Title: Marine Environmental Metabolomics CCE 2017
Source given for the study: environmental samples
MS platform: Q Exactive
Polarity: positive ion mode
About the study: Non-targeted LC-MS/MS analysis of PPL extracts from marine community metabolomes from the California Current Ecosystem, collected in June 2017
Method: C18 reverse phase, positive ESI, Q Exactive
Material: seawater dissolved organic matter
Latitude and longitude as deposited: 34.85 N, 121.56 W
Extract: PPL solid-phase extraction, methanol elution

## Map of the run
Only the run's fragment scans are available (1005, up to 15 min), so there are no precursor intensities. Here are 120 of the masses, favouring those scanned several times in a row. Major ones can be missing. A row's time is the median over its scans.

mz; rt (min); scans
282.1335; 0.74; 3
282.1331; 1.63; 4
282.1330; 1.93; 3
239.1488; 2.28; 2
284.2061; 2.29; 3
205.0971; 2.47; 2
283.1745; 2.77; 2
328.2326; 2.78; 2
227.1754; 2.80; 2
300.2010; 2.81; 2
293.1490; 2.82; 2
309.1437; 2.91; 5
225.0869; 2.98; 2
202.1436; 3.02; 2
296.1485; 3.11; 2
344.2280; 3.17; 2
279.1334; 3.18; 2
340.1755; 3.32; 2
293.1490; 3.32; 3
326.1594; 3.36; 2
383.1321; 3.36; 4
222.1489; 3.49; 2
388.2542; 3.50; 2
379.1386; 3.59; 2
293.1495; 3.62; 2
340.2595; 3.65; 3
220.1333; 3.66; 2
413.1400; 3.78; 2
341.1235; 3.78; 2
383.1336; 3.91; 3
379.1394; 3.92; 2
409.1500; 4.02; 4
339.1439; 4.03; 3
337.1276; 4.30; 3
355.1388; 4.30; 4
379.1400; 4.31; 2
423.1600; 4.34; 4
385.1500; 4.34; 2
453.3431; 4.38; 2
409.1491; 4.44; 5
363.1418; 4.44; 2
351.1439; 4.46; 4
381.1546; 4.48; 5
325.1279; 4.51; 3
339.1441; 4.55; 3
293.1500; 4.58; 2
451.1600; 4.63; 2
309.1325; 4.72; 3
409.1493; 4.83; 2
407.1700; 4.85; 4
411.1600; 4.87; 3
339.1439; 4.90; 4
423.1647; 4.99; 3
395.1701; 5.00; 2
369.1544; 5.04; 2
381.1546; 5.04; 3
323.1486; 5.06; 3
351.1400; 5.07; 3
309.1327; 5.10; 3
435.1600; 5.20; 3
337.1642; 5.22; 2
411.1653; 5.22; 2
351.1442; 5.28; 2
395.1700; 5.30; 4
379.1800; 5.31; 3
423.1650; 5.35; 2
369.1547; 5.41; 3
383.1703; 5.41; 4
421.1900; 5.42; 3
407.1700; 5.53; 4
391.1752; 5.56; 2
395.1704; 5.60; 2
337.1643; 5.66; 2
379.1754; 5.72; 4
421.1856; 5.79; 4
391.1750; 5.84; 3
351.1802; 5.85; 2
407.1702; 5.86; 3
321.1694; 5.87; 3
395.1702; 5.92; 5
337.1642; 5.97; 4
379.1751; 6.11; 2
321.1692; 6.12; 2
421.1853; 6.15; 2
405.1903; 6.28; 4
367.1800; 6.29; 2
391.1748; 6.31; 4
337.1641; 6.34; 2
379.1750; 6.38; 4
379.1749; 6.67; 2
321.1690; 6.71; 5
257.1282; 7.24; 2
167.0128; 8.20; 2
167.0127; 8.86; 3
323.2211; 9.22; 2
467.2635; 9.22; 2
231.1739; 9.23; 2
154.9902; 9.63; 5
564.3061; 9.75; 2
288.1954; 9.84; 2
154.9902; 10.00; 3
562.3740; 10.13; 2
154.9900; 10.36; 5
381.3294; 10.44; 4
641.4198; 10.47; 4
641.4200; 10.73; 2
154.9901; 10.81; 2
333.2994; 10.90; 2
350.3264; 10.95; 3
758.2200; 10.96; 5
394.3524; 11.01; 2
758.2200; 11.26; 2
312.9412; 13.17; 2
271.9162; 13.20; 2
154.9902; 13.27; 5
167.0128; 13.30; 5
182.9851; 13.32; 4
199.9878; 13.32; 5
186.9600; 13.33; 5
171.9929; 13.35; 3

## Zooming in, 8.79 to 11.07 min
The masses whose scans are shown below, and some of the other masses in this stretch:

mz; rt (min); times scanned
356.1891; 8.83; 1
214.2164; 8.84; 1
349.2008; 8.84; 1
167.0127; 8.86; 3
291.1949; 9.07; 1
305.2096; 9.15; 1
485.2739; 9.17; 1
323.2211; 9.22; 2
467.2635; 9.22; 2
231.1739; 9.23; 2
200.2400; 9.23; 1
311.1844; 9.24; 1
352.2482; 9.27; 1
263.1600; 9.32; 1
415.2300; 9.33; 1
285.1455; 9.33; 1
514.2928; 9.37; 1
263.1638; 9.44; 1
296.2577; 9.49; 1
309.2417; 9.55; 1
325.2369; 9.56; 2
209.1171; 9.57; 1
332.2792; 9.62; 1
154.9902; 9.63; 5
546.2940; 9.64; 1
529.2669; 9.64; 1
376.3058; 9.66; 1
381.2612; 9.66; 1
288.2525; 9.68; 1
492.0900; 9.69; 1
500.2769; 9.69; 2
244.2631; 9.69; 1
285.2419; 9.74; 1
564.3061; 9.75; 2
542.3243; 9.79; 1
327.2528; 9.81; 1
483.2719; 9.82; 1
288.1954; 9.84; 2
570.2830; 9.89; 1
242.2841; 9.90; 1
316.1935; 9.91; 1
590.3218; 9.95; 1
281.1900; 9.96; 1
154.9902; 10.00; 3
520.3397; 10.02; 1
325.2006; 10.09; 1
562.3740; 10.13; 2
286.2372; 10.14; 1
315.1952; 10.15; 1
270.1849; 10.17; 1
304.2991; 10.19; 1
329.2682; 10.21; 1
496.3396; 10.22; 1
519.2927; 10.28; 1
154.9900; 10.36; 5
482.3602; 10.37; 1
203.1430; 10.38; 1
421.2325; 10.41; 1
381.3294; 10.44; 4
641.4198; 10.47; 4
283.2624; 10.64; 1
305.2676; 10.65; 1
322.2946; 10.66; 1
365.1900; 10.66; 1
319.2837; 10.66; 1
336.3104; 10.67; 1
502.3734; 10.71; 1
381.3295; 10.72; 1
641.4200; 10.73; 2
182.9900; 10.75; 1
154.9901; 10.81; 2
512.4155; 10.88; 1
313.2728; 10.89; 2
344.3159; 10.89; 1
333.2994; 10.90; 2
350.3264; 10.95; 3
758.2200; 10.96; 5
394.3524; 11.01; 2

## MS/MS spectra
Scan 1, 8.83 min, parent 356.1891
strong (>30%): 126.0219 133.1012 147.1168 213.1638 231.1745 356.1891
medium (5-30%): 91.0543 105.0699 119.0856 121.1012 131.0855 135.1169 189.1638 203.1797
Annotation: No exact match. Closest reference: FA 20:4 amide of taurine ([M+H]+ 412.2516), shifted by -56.0626 (-C4H8). Likely C18H29NO4S, observed as [M+H]+. Reads as C4H8 fewer (shorter chain). The formula is firmer than the structure.
Assigned peaks: 91.0543 C7H7+; 105.0699 C8H9+; 119.0856 C9H11+; 121.1012 C9H13+; 126.0219 C2H8NO3S+; 131.0855 C10H11+; 133.1012 C10H13+; 135.1169 C10H15+; 147.1168 C11H15+; 189.1638 C14H21+ (C4H9NO4S lost); 203.1797 C15H23+ (C3H7NO4S lost); 213.1638 C16H21+; 231.1745 C16H23O+ (C2H7NO3S lost); 356.1891 C18H30NO4S+ precursor

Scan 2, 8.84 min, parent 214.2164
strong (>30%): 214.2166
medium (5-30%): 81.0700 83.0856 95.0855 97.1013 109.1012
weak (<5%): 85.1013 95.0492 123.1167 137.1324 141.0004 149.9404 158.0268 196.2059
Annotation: C13H28NO+; most likely C13H27NO as [M+H]+. No structure assigned. Confidence 0.98.
Structure candidates for C13H27NO [M+H]+, most likely first: 2-aminotridec-4-en-1-ol, CCCCCCCCC=CCC(N)CO, p=23%; 13-aminotridecan-2-one, CC(=O)CCCCCCCCCCCN, p=13%; 11-(oxiran-2-yl)undecan-1-amine, NCCCCCCCCCCCC1CO1, p=8%; not listed, p=56%
Assigned peaks: 81.0700 C6H9+; 83.0856 C6H11+ (C7H17NO lost); 85.1013 C6H13+ (C7H15NO lost); 95.0855 C7H11+; 97.1013 C7H13+ (C6H15NO lost); 109.1012 C8H13+; 137.1324 C10H17+; 196.2059 C13H26N+ (H2O lost); 214.2166 C13H28NO+ precursor

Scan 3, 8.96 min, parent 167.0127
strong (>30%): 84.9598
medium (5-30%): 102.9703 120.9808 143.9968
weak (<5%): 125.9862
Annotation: Reads as inorganic or metal-containing ion. Confidence 0.80.

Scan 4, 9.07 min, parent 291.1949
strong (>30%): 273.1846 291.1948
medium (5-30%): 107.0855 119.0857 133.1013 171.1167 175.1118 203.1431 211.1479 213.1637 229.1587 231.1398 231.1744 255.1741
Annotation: C18H27O3+; most likely C18H26O3 as [M+H]+. No structure assigned. Confidence 0.97.
Assigned peaks: 107.0855 C8H11+ (C10H16O3 lost); 119.0857 C9H11+ (C9H16O3 lost); 133.1013 C10H13+ (C8H14O3 lost); 171.1167 C13H15+ (C5H12O3 lost); 175.1118 C12H15O+ (C6H12O2 lost); 203.1431 C14H19O+ (C4H8O2 lost); 211.1479 C16H19+; 213.1637 C16H21+ (C2H6O3 lost); 229.1587 C16H21O+ (C2H6O2 lost); 231.1744 C16H23O+ (C2H4O2 lost); 255.1741 C18H23O+ (2 H2O lost); 273.1846 C18H25O2+ (H2O lost); 291.1948 C18H27O3+ precursor

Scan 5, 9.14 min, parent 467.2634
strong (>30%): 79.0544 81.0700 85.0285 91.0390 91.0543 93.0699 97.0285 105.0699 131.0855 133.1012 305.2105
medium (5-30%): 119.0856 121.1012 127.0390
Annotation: Probably MGMG 16:4, C25H40O9, as [M+H-H2O]+. Confidence 0.78.
Assigned peaks: 79.0544 C6H7+; 81.0700 C6H9+; 85.0285 C4H5O2+; 91.0390 C3H7O3+; 91.0543 C7H7+; 93.0699 C7H9+; 97.0285 C5H5O2+; 105.0699 C8H9+; 119.0856 C9H11+; 121.1012 C9H13+; 127.0390 C6H7O3+; 131.0855 C10H11+; 133.1012 C10H13+; 305.2105 C19H29O3+ (C6H10O5 lost)

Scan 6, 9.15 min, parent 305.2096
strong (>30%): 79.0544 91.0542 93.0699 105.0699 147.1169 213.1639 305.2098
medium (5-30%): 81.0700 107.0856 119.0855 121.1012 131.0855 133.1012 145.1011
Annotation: Tentatively the lipid MG 16:4 (C19H30O4, [M+H-H2O]+). Confidence 0.64.
Assigned peaks: 79.0544 C6H7+; 81.0700 C6H9+; 91.0542 C7H7+; 93.0699 C7H9+; 105.0699 C8H9+; 107.0856 C8H11+ (C11H18O3 lost); 119.0855 C9H11+ (C10H18O3 lost); 121.1012 C9H13+ (C10H16O3 lost); 131.0855 C10H11+ (C9H18O3 lost); 133.1012 C10H13+ (C9H16O3 lost); 145.1011 C11H13+ (C8H16O3 lost); 147.1169 C11H15+ (C8H14O3 lost); 213.1639 C16H21+ (C3H8O3 lost); 305.2098 C19H29O3+ precursor

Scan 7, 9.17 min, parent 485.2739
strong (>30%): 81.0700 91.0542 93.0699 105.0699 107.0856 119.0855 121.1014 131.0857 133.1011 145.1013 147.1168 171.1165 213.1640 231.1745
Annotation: Appears at about the same time as scan 5, and together they fit one molecule, C25H40O9, as [M+H-H2O]+ there and [M+H]+ here. Tentatively the lipid MGMG 16:4 (C25H40O9, [M+H]+). Confidence 0.60.
Assigned peaks: 81.0700 C6H9+; 91.0542 C7H7+; 93.0699 C7H9+; 105.0699 C8H9+; 107.0856 C8H11+; 119.0855 C9H11+; 121.1014 C9H13+; 131.0857 C10H11+; 133.1011 C10H13+; 145.1013 C11H13+; 147.1168 C11H15+; 171.1165 C13H15+; 213.1640 C16H21+; 231.1745 C16H23O+

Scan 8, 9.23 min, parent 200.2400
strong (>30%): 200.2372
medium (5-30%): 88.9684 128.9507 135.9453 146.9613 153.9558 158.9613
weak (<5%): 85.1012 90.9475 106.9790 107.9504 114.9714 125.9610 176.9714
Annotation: Reads as inorganic or metal-containing ion. Confidence 0.80.

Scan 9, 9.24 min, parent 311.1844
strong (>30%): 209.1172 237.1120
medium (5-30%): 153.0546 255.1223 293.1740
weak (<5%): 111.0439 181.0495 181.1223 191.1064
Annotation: C17H27O5+; most likely C17H26O5 as [M+H]+. No structure assigned. Confidence 0.83.
Assigned peaks: 153.0546 C8H9O3+ (C9H18O2 lost); 181.0495 C9H9O4+ (C8H18O lost); 191.1064 C12H15O2+ (C5H12O3 lost); 209.1172 C12H17O3+ (C5H10O2 lost); 237.1120 C13H17O4+ (C4H10O lost); 255.1223 C13H19O5+ (C4H8 lost); 293.1740 C17H25O4+ (H2O lost)

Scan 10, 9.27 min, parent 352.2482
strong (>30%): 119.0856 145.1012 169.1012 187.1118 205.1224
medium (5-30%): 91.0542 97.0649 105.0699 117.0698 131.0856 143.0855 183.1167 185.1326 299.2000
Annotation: C20H34NO4+; most likely C20H30O4 as [M+NH4]+. No structure assigned. Confidence 0.99.
Assigned peaks: 91.0542 C7H7+; 97.0649 C6H9O+; 105.0699 C8H9+; 117.0698 C9H9+; 119.0856 C9H11+; 131.0856 C10H11+; 143.0855 C11H11+; 145.1012 C11H13+; 169.1012 C13H13+; 183.1167 C14H15+; 185.1326 C14H17+; 187.1118 C13H15O+; 205.1224 C13H17O2+ (C7H17NO2 lost); 299.2000 C20H27O2+ (2 H2O + NH3 lost)

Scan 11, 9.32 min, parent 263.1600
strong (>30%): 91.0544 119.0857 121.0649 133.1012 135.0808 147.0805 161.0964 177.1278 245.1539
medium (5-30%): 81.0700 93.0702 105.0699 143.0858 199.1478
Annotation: Small ions: 81.0700 C6H9+. Candidate ion formulas, none certain: C11H23N2O5+ 0.25. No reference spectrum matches.

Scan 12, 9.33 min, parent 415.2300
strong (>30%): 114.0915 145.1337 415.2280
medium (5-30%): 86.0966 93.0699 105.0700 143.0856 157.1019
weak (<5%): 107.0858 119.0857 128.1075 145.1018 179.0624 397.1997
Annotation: Small ions: 157.1019 C12H13+, 145.1337 C7H17N2O+, 143.0856 C11H11+, 114.0915 C6H12NO+, 105.0700 C8H9+, 93.0699 C7H9+, 86.0966 C5H12N+. Often a marker: 86.0966 (leucine or isoleucine immonium); isomers are possible. Candidate ion formulas, none certain: C17H31N6O6+ 0.28. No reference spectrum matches.

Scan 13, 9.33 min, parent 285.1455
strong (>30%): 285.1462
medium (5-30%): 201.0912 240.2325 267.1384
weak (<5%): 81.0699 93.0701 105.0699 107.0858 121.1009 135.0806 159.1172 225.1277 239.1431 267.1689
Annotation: Tentative composition C16H22NaO3+. Another ion of the same compound would help confirm this. Confidence 0.78.
Assigned peaks: 81.0699 C6H9+; 93.0701 C7H9+ (C9H13NaO3 lost); 105.0699 C8H9+ (C8H13NaO3 lost); 107.0858 C8H11+ (C8H11NaO3 lost); 121.1009 C9H13+ (C7H9NaO3 lost); 135.0806 C9H11O+ (C7H11NaO2 lost); 159.1172 C12H15+ (C4H7NaO3 lost); 201.0912 C13H13O2+; 225.1277 C16H17O+; 285.1462 C16H22NaO3+ precursor

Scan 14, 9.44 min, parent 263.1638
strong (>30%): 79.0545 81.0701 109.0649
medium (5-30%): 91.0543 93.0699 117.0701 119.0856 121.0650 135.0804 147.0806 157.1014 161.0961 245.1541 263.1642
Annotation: The ion is C16H23O3+. Confidence 1.00.
Assigned peaks: 79.0545 C6H7+ (C10H16O3 lost); 81.0701 C6H9+ (C10H14O3 lost); 91.0543 C7H7+ (C9H16O3 lost); 93.0699 C7H9+ (C9H14O3 lost); 109.0649 C7H9O+ (C9H14O2 lost); 117.0701 C9H9+ (C7H14O3 lost); 119.0856 C9H11+ (C7H12O3 lost); 121.0650 C8H9O+ (C8H14O2 lost); 135.0804 C9H11O+ (C7H12O2 lost); 147.0806 C10H11O+ (C6H12O2 lost); 157.1014 C12H13+ (C4H10O3 lost); 161.0961 C11H13O+ (C5H10O2 lost); 245.1541 C16H21O2+ (H2O lost); 263.1642 C16H23O3+ precursor

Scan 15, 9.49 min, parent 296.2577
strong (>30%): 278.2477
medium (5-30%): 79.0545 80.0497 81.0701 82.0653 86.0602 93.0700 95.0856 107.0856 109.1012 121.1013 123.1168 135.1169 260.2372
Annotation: Tentatively the lipid SPB 18:3;O2 (C18H33NO2, [M+H]+). Confidence 0.63.
Assigned peaks: 79.0545 C6H7+; 80.0497 C5H6N+; 81.0701 C6H9+; 82.0653 C5H8N+; 86.0602 C4H8NO+; 93.0700 C7H9+; 95.0856 C7H11+; 107.0856 C8H11+ (C10H23NO2 lost); 109.1012 C8H13+ (C10H21NO2 lost); 121.1013 C9H13+ (C9H21NO2 lost); 123.1168 C9H15+ (C9H19NO2 lost); 135.1169 C10H15+ (C8H19NO2 lost); 260.2372 C18H30N+ (2 H2O lost); 278.2477 C18H32NO+ (H2O lost)

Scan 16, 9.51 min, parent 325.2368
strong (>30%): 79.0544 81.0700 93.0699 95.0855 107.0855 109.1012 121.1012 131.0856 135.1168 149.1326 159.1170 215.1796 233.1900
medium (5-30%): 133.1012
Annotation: Probably MG 16:3, C19H32O4, as [M+H]+. Confidence 0.88.
Assigned peaks: 79.0544 C6H7+; 81.0700 C6H9+; 93.0699 C7H9+; 95.0855 C7H11+; 107.0855 C8H11+; 109.1012 C8H13+; 121.1012 C9H13+; 131.0856 C10H11+; 133.1012 C10H13+ (C9H20O4 lost); 135.1168 C10H15+ (C9H18O4 lost); 149.1326 C11H17+ (C8H16O4 lost); 159.1170 C12H15+; 215.1796 C16H23+; 233.1900 C16H25O+ (C3H8O3 lost)

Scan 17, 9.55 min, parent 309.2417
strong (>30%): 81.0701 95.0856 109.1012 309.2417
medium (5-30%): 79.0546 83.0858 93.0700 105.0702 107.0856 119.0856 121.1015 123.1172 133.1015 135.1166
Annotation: The ion is C19H33O3+. Possibly formed in the source. Confidence 1.00.
Assigned peaks: 79.0546 C6H7+; 81.0701 C6H9+; 83.0858 C6H11+; 93.0700 C7H9+; 95.0856 C7H11+; 105.0702 C8H9+; 107.0856 C8H11+; 109.1012 C8H13+; 119.0856 C9H11+ (C10H22O3 lost); 121.1015 C9H13+ (C10H20O3 lost); 123.1172 C9H15+ (C10H18O3 lost); 133.1015 C10H13+ (C9H20O3 lost); 135.1166 C10H15+ (C9H18O3 lost); 309.2417 C19H33O3+ precursor

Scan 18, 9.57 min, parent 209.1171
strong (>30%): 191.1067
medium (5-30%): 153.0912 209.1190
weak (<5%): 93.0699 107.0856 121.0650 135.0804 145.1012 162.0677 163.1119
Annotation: C12H17O3+; most likely C12H16O3 as [M+H]+. No structure assigned. Confidence 0.98.
Assigned peaks: 153.0912 C9H13O2+ (C3H4O lost); 163.1119 C11H15O+ (CH2O2 lost); 191.1067 C12H15O2+ (H2O lost); 209.1190 C12H17O3+ precursor

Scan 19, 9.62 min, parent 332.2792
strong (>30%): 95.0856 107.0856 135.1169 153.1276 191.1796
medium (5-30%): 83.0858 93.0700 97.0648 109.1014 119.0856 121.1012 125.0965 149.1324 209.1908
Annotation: C18H38NO4+; most likely C18H34O4 as [M+NH4]+. No structure assigned. Confidence 0.89.
Structure candidates for C18H34O4 [M+NH4]+, most likely first: CC(C)CC(C)(C#CC(C)(CC(C)C)OCCO)OCCO, p=29%; not listed, p=71%
Assigned peaks: 83.0858 C6H11+; 93.0700 C7H9+; 95.0856 C7H11+; 97.0648 C6H9O+; 107.0856 C8H11+; 109.1014 C8H13+; 119.0856 C9H11+; 121.1012 C9H13+; 125.0965 C8H13O+; 135.1169 C10H15+; 149.1324 C11H17+; 153.1276 C10H17O+

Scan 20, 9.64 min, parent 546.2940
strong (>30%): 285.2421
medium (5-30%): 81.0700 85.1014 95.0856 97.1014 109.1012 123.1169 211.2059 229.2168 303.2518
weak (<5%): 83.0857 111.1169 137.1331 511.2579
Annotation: Tentatively the lipid SQMG 14:0 (C23H44O11S, [M+NH4]+). Confidence 0.67.
Assigned peaks: 81.0700 C6H9+; 85.1014 C6H13+; 95.0856 C7H11+; 97.1014 C7H13+; 109.1012 C8H13+; 123.1169 C9H15+; 211.2059 C14H27O+; 229.2168 C14H29O2+; 285.2421 C17H33O3+

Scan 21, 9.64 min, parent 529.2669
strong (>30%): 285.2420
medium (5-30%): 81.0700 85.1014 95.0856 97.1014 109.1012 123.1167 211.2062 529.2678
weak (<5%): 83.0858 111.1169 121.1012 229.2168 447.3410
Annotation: Comes out with scan 20, and together they fit one molecule, C23H44O11S, as [M+NH4]+ there and [M+H]+ here. Probably SQMG 14:0, C23H44O11S, as [M+H]+. Confidence 0.83.
Assigned peaks: 81.0700 C6H9+; 85.1014 C6H13+; 95.0856 C7H11+; 97.1014 C7H13+; 109.1012 C8H13+; 123.1167 C9H15+; 211.2062 C14H27O+; 285.2420 C17H33O3+; 529.2678 C23H45O11S+ precursor

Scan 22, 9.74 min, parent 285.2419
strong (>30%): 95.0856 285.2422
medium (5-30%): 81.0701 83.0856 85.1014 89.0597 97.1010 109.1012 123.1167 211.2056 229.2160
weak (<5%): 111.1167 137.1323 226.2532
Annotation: The ion is C17H33O3+. Confidence 1.00.
Assigned peaks: 81.0701 C6H9+; 83.0856 C6H11+; 85.1014 C6H13+; 95.0856 C7H11+ (C10H22O3 lost); 97.1010 C7H13+ (C10H20O3 lost); 109.1012 C8H13+ (C9H20O3 lost); 111.1167 C8H15+ (C9H18O3 lost); 123.1167 C9H15+ (C8H18O3 lost); 137.1323 C10H17+ (C7H16O3 lost); 211.2056 C14H27O+ (C3H6O2 lost); 229.2160 C14H29O2+ (C3H4O lost); 285.2422 C17H33O3+ precursor

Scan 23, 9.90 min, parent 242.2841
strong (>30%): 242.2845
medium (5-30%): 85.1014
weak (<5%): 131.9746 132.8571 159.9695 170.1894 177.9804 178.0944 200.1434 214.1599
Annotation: The ion is C16H36N+. Confidence 1.00. Likely class: Organonitrogen compounds.
Assigned peaks: 85.1014 C6H13+ (C10H23N lost); 242.2845 C16H36N+ precursor

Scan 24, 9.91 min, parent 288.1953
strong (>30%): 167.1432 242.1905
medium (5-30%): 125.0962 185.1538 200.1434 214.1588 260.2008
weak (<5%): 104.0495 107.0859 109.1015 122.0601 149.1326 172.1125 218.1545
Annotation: The ion is C18H26NO2+. Confidence 0.99.
Assigned peaks: 104.0495 C7H6N+ (C11H20O2 lost); 122.0601 C7H8NO+ (C11H18O lost); 125.0962 C8H13O+ (C10H13NO lost); 149.1326 C11H17+ (C7H9NO2 lost); 167.1432 C11H19O+ (C7H7NO lost); 185.1538 C11H21O2+ (C7H5N lost); 200.1434 C14H18N+ (C4H8O2 lost); 214.1588 C15H20N+ (C3H6O2 lost); 242.1905 C17H24N+ (CH2O2 lost); 260.2008 C17H26NO+ (CO lost)

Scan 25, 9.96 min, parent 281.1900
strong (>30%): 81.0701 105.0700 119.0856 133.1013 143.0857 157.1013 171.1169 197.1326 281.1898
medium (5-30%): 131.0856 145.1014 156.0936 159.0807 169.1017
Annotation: The ion is C20H25O+. Confidence 1.00.
Assigned peaks: 81.0701 C6H9+; 105.0700 C8H9+ (C12H16O lost); 119.0856 C9H11+ (C11H14O lost); 131.0856 C10H11+ (C10H14O lost); 133.1013 C10H13+ (C10H12O lost); 143.0857 C11H11+ (C9H14O lost); 145.1014 C11H13+ (C9H12O lost); 156.0936 C12H12+•; 157.1013 C12H13+ (C8H12O lost); 159.0807 C11H11O+ (C9H14 lost); 169.1017 C13H13+ (C7H12O lost); 171.1169 C13H15+ (C7H10O lost); 197.1326 C15H17+ (C5H8O lost); 281.1898 C20H25O+ precursor

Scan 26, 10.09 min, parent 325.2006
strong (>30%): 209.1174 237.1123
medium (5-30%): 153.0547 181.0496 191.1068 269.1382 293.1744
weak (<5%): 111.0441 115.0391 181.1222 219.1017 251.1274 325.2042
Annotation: Tentative composition C18H29O5+. Confidence 0.84.
Assigned peaks: 111.0441 C6H7O2+; 153.0547 C8H9O3+ (C10H20O2 lost); 181.0496 C9H9O4+ (C9H20O lost); 191.1068 C12H15O2+ (C6H14O3 lost); 209.1174 C12H17O3+ (C6H12O2 lost); 237.1123 C13H17O4+ (C5H12O lost); 269.1382 C14H21O5+ (C4H8 lost); 293.1744 C17H25O4+ (CH4O lost); 325.2042 C18H29O5+ precursor

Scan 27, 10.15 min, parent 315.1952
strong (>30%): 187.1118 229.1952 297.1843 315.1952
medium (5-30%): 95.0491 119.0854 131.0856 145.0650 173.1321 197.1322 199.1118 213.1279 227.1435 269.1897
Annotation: The ion is C20H27O3+. Confidence 1.00. Likely class: Prenol lipids.
Assigned peaks: 95.0491 C6H7O+; 119.0854 C9H11+ (C11H16O3 lost); 131.0856 C10H11+ (C10H16O3 lost); 145.0650 C10H9O+ (C10H18O2 lost); 173.1321 C13H17+ (C7H10O3 lost); 187.1118 C13H15O+ (C7H12O2 lost); 197.1322 C15H17+ (C5H10O3 lost); 199.1118 C14H15O+ (C6H12O2 lost); 213.1279 C15H17O+ (C5H10O2 lost); 227.1435 C16H19O+ (C4H8O2 lost); 229.1952 C17H25+ (C3H2O3 lost); 269.1897 C19H25O+ (CH2O2 lost); 297.1843 C20H25O2+ (H2O lost); 315.1952 C20H27O3+ precursor

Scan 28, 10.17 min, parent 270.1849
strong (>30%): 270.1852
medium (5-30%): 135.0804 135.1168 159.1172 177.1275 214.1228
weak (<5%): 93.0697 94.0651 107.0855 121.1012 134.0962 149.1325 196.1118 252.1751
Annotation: The ion is C18H24NO+. Confidence 1.00.
Assigned peaks: 93.0697 C7H9+ (C11H15NO lost); 94.0651 C6H8N+ (C12H16O lost); 107.0855 C8H11+ (C10H13NO lost); 121.1012 C9H13+ (C9H11NO lost); 134.0962 C9H12N+ (C9H12O lost); 135.0804 C9H11O+ (C9H13N lost); 135.1168 C10H15+ (C8H9NO lost); 149.1325 C11H17+ (C7H7NO lost); 159.1172 C12H15+ (C6H9NO lost); 177.1275 C12H17O+ (C6H7N lost); 196.1118 C14H14N+ (C4H10O lost); 214.1228 C14H16NO+ (C4H8 lost); 252.1751 C18H22N+ (H2O lost); 270.1852 C18H24NO+ precursor

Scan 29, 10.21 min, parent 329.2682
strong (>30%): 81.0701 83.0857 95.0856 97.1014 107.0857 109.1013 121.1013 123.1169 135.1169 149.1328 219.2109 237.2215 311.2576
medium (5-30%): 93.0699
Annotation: C19H37O4+; most likely C19H36O4 as [M+H]+. No structure assigned. Confidence 0.99. Likely class: Glycerolipids.
Assigned peaks: 81.0701 C6H9+; 83.0857 C6H11+; 93.0699 C7H9+; 95.0856 C7H11+; 97.1014 C7H13+; 107.0857 C8H11+; 109.1013 C8H13+; 121.1013 C9H13+; 123.1169 C9H15+; 135.1169 C10H15+; 149.1328 C11H17+; 219.2109 C16H27+; 237.2215 C16H29O+ (C3H8O3 lost); 311.2576 C19H35O3+ (H2O lost)

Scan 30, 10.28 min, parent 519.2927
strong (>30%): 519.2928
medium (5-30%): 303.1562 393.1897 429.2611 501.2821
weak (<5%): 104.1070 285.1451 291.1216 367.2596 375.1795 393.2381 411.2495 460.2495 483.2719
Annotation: C27H44NaO8+; most likely C27H44O8 as [M+Na]+. No structure assigned. Confidence 0.98.
Assigned peaks: 291.1216 C14H20NaO5+; 303.1562 C16H24NaO4+; 375.1795 C19H28NaO6+ (C8H16O2 lost); 411.2495 C24H36NaO4+ (C3H8O4 lost); 429.2611 C24H38NaO5+ (C3H6O3 lost); 501.2821 C27H42NaO7+ (H2O lost); 519.2928 C27H44NaO8+ precursor

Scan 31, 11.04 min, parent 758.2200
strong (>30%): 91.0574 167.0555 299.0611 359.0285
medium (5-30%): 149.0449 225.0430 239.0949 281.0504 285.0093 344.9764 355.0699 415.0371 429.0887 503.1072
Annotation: Reads as siloxane background ion. Confidence 0.95.

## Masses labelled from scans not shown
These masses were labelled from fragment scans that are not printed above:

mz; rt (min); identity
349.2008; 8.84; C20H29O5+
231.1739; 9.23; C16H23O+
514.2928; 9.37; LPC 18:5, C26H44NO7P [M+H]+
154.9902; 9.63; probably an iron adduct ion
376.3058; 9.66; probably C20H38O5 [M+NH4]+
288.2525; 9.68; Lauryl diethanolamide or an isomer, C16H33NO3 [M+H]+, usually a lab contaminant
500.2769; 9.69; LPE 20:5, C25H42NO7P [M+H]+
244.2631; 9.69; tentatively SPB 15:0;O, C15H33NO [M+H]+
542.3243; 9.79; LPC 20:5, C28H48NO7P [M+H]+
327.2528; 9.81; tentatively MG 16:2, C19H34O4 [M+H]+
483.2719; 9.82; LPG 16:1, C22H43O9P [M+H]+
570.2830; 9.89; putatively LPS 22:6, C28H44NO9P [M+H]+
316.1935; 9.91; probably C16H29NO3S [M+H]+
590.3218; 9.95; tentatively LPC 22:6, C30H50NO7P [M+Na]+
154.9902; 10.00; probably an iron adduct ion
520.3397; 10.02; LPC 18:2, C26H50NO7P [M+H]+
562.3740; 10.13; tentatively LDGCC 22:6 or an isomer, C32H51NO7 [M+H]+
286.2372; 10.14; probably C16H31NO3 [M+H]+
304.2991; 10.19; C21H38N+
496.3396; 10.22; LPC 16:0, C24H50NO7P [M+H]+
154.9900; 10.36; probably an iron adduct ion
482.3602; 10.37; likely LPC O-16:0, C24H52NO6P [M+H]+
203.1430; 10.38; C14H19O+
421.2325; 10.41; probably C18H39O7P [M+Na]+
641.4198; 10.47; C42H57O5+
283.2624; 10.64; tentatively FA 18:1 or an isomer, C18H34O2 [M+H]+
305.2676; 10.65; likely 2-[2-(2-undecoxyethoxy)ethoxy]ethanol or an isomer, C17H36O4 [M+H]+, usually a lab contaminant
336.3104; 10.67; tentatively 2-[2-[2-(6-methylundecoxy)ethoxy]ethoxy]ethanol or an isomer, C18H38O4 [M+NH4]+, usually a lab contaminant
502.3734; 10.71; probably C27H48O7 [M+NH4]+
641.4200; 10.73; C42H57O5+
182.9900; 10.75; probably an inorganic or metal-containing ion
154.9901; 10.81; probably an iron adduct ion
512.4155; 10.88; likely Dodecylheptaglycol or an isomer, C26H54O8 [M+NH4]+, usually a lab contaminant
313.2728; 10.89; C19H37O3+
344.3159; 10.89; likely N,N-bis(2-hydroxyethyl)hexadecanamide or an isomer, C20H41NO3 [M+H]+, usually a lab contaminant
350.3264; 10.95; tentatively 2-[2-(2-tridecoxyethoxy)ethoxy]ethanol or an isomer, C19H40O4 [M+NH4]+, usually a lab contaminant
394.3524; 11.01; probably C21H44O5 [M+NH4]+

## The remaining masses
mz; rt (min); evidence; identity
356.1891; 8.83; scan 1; probably C18H29NO4S [M+H]+
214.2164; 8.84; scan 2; probably C13H27NO [M+H]+
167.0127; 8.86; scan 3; probably an inorganic or metal-containing ion
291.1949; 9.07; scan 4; probably C18H26O3 [M+H]+
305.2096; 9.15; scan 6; tentatively MG 16:4, C19H30O4 [M+H-H2O]+
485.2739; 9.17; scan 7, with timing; probably [M+H]+ of the molecule that gives 467.2635 (likely MGMG 16:4)
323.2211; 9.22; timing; probably [M+H]+ of the molecule that gives 305.2096 (tentatively MG 16:4)
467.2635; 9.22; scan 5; likely MGMG 16:4, C25H40O9 [M+H-H2O]+
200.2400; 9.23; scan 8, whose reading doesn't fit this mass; unknown
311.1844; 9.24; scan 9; probably C17H26O5 [M+H]+
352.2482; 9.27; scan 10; probably C20H30O4 [M+NH4]+
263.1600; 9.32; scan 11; unknown
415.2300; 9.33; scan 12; unknown
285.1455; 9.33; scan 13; tentatively C16H22NaO3+
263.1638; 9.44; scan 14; C16H23O3+
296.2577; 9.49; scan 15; tentatively SPB 18:3;O2, C18H33NO2 [M+H]+
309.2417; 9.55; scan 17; C19H33O3+
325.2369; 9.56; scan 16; likely MG 16:3, C19H32O4 [M+H]+
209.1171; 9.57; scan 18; probably C12H16O3 [M+H]+
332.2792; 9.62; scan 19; probably C18H34O4 [M+NH4]+
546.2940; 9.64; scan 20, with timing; probably [M+NH4]+ of the molecule that gives 529.2669 (likely SQMG 14:0)
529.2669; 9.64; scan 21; likely SQMG 14:0, C23H44O11S [M+H]+
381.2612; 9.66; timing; probably [M+Na]+ of the molecule that gives 376.3058 (C20H38O5)
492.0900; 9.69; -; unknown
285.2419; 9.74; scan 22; C17H33O3+
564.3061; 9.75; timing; probably [M+Na]+ of the molecule that gives 542.3243 (LPC 20:5)
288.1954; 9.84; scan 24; C18H26NO2+
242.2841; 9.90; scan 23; C16H36N+
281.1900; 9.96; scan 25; C20H25O+
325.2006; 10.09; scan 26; tentatively C18H29O5+
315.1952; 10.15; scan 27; C20H27O3+
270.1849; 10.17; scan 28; C18H24NO+
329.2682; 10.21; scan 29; probably C19H36O4 [M+H]+
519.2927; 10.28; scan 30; probably C27H44O8 [M+Na]+
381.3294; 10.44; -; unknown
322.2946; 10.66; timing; probably [M+NH4]+ of the molecule that gives 305.2676 (likely 2-[2-(2-undecoxyethoxy)ethoxy]ethanol or an isomer), usually a lab contaminant
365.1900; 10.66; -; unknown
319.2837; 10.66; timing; probably [M+H]+ of the molecule that gives 336.3104 (C18H38O4), usually a lab contaminant
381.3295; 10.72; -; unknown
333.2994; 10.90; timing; probably [M+H]+ of the molecule that gives 350.3264 (tentatively 2-[2-(2-tridecoxyethoxy)ethoxy]ethanol or an isomer), usually a lab contaminant
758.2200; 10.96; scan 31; probably a siloxane background ion

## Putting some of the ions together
- At 9.15 min, 2 masses probably come from one molecule, tentatively MG 16:4 (C19H30O4): 305.2096 [M+H-H2O]+ and 323.2211 [M+H]+.
- At 9.22 min, 2 masses probably come from one molecule, likely MGMG 16:4 (C25H40O9): 467.2635 [M+H-H2O]+ and 485.2739 [M+H]+.
- At 9.64 min, 2 masses probably come from one molecule, likely SQMG 14:0 (C23H44O11S): 529.2669 [M+H]+ and 546.2940 [M+NH4]+.
- At 9.66 min, 2 masses probably come from one molecule, C20H38O5: 376.3058 [M+NH4]+ and 381.2612 [M+Na]+.
- At 9.79 min, 2 masses probably come from one molecule, LPC 20:5 (C28H48NO7P): 542.3243 [M+H]+ and 564.3061 [M+Na]+.
- At 10.65 min, 2 masses probably come from one molecule, likely 2-[2-(2-undecoxyethoxy)ethoxy]ethanol or an isomer (C17H36O4), usually a lab contaminant: 305.2676 [M+H]+ and 322.2946 [M+NH4]+.
- At 10.67 min, 2 masses probably come from one molecule, tentatively 2-[2-[2-(6-methylundecoxy)ethoxy]ethoxy]ethanol or an isomer (C18H38O4), usually a lab contaminant: 336.3104 [M+NH4]+ and 319.2837 [M+H]+.
- At 10.95 min, 2 masses probably come from one molecule, tentatively 2-[2-(2-tridecoxyethoxy)ethoxy]ethanol or an isomer (C19H40O4), usually a lab contaminant: 350.3264 [M+NH4]+ and 333.2994 [M+H]+.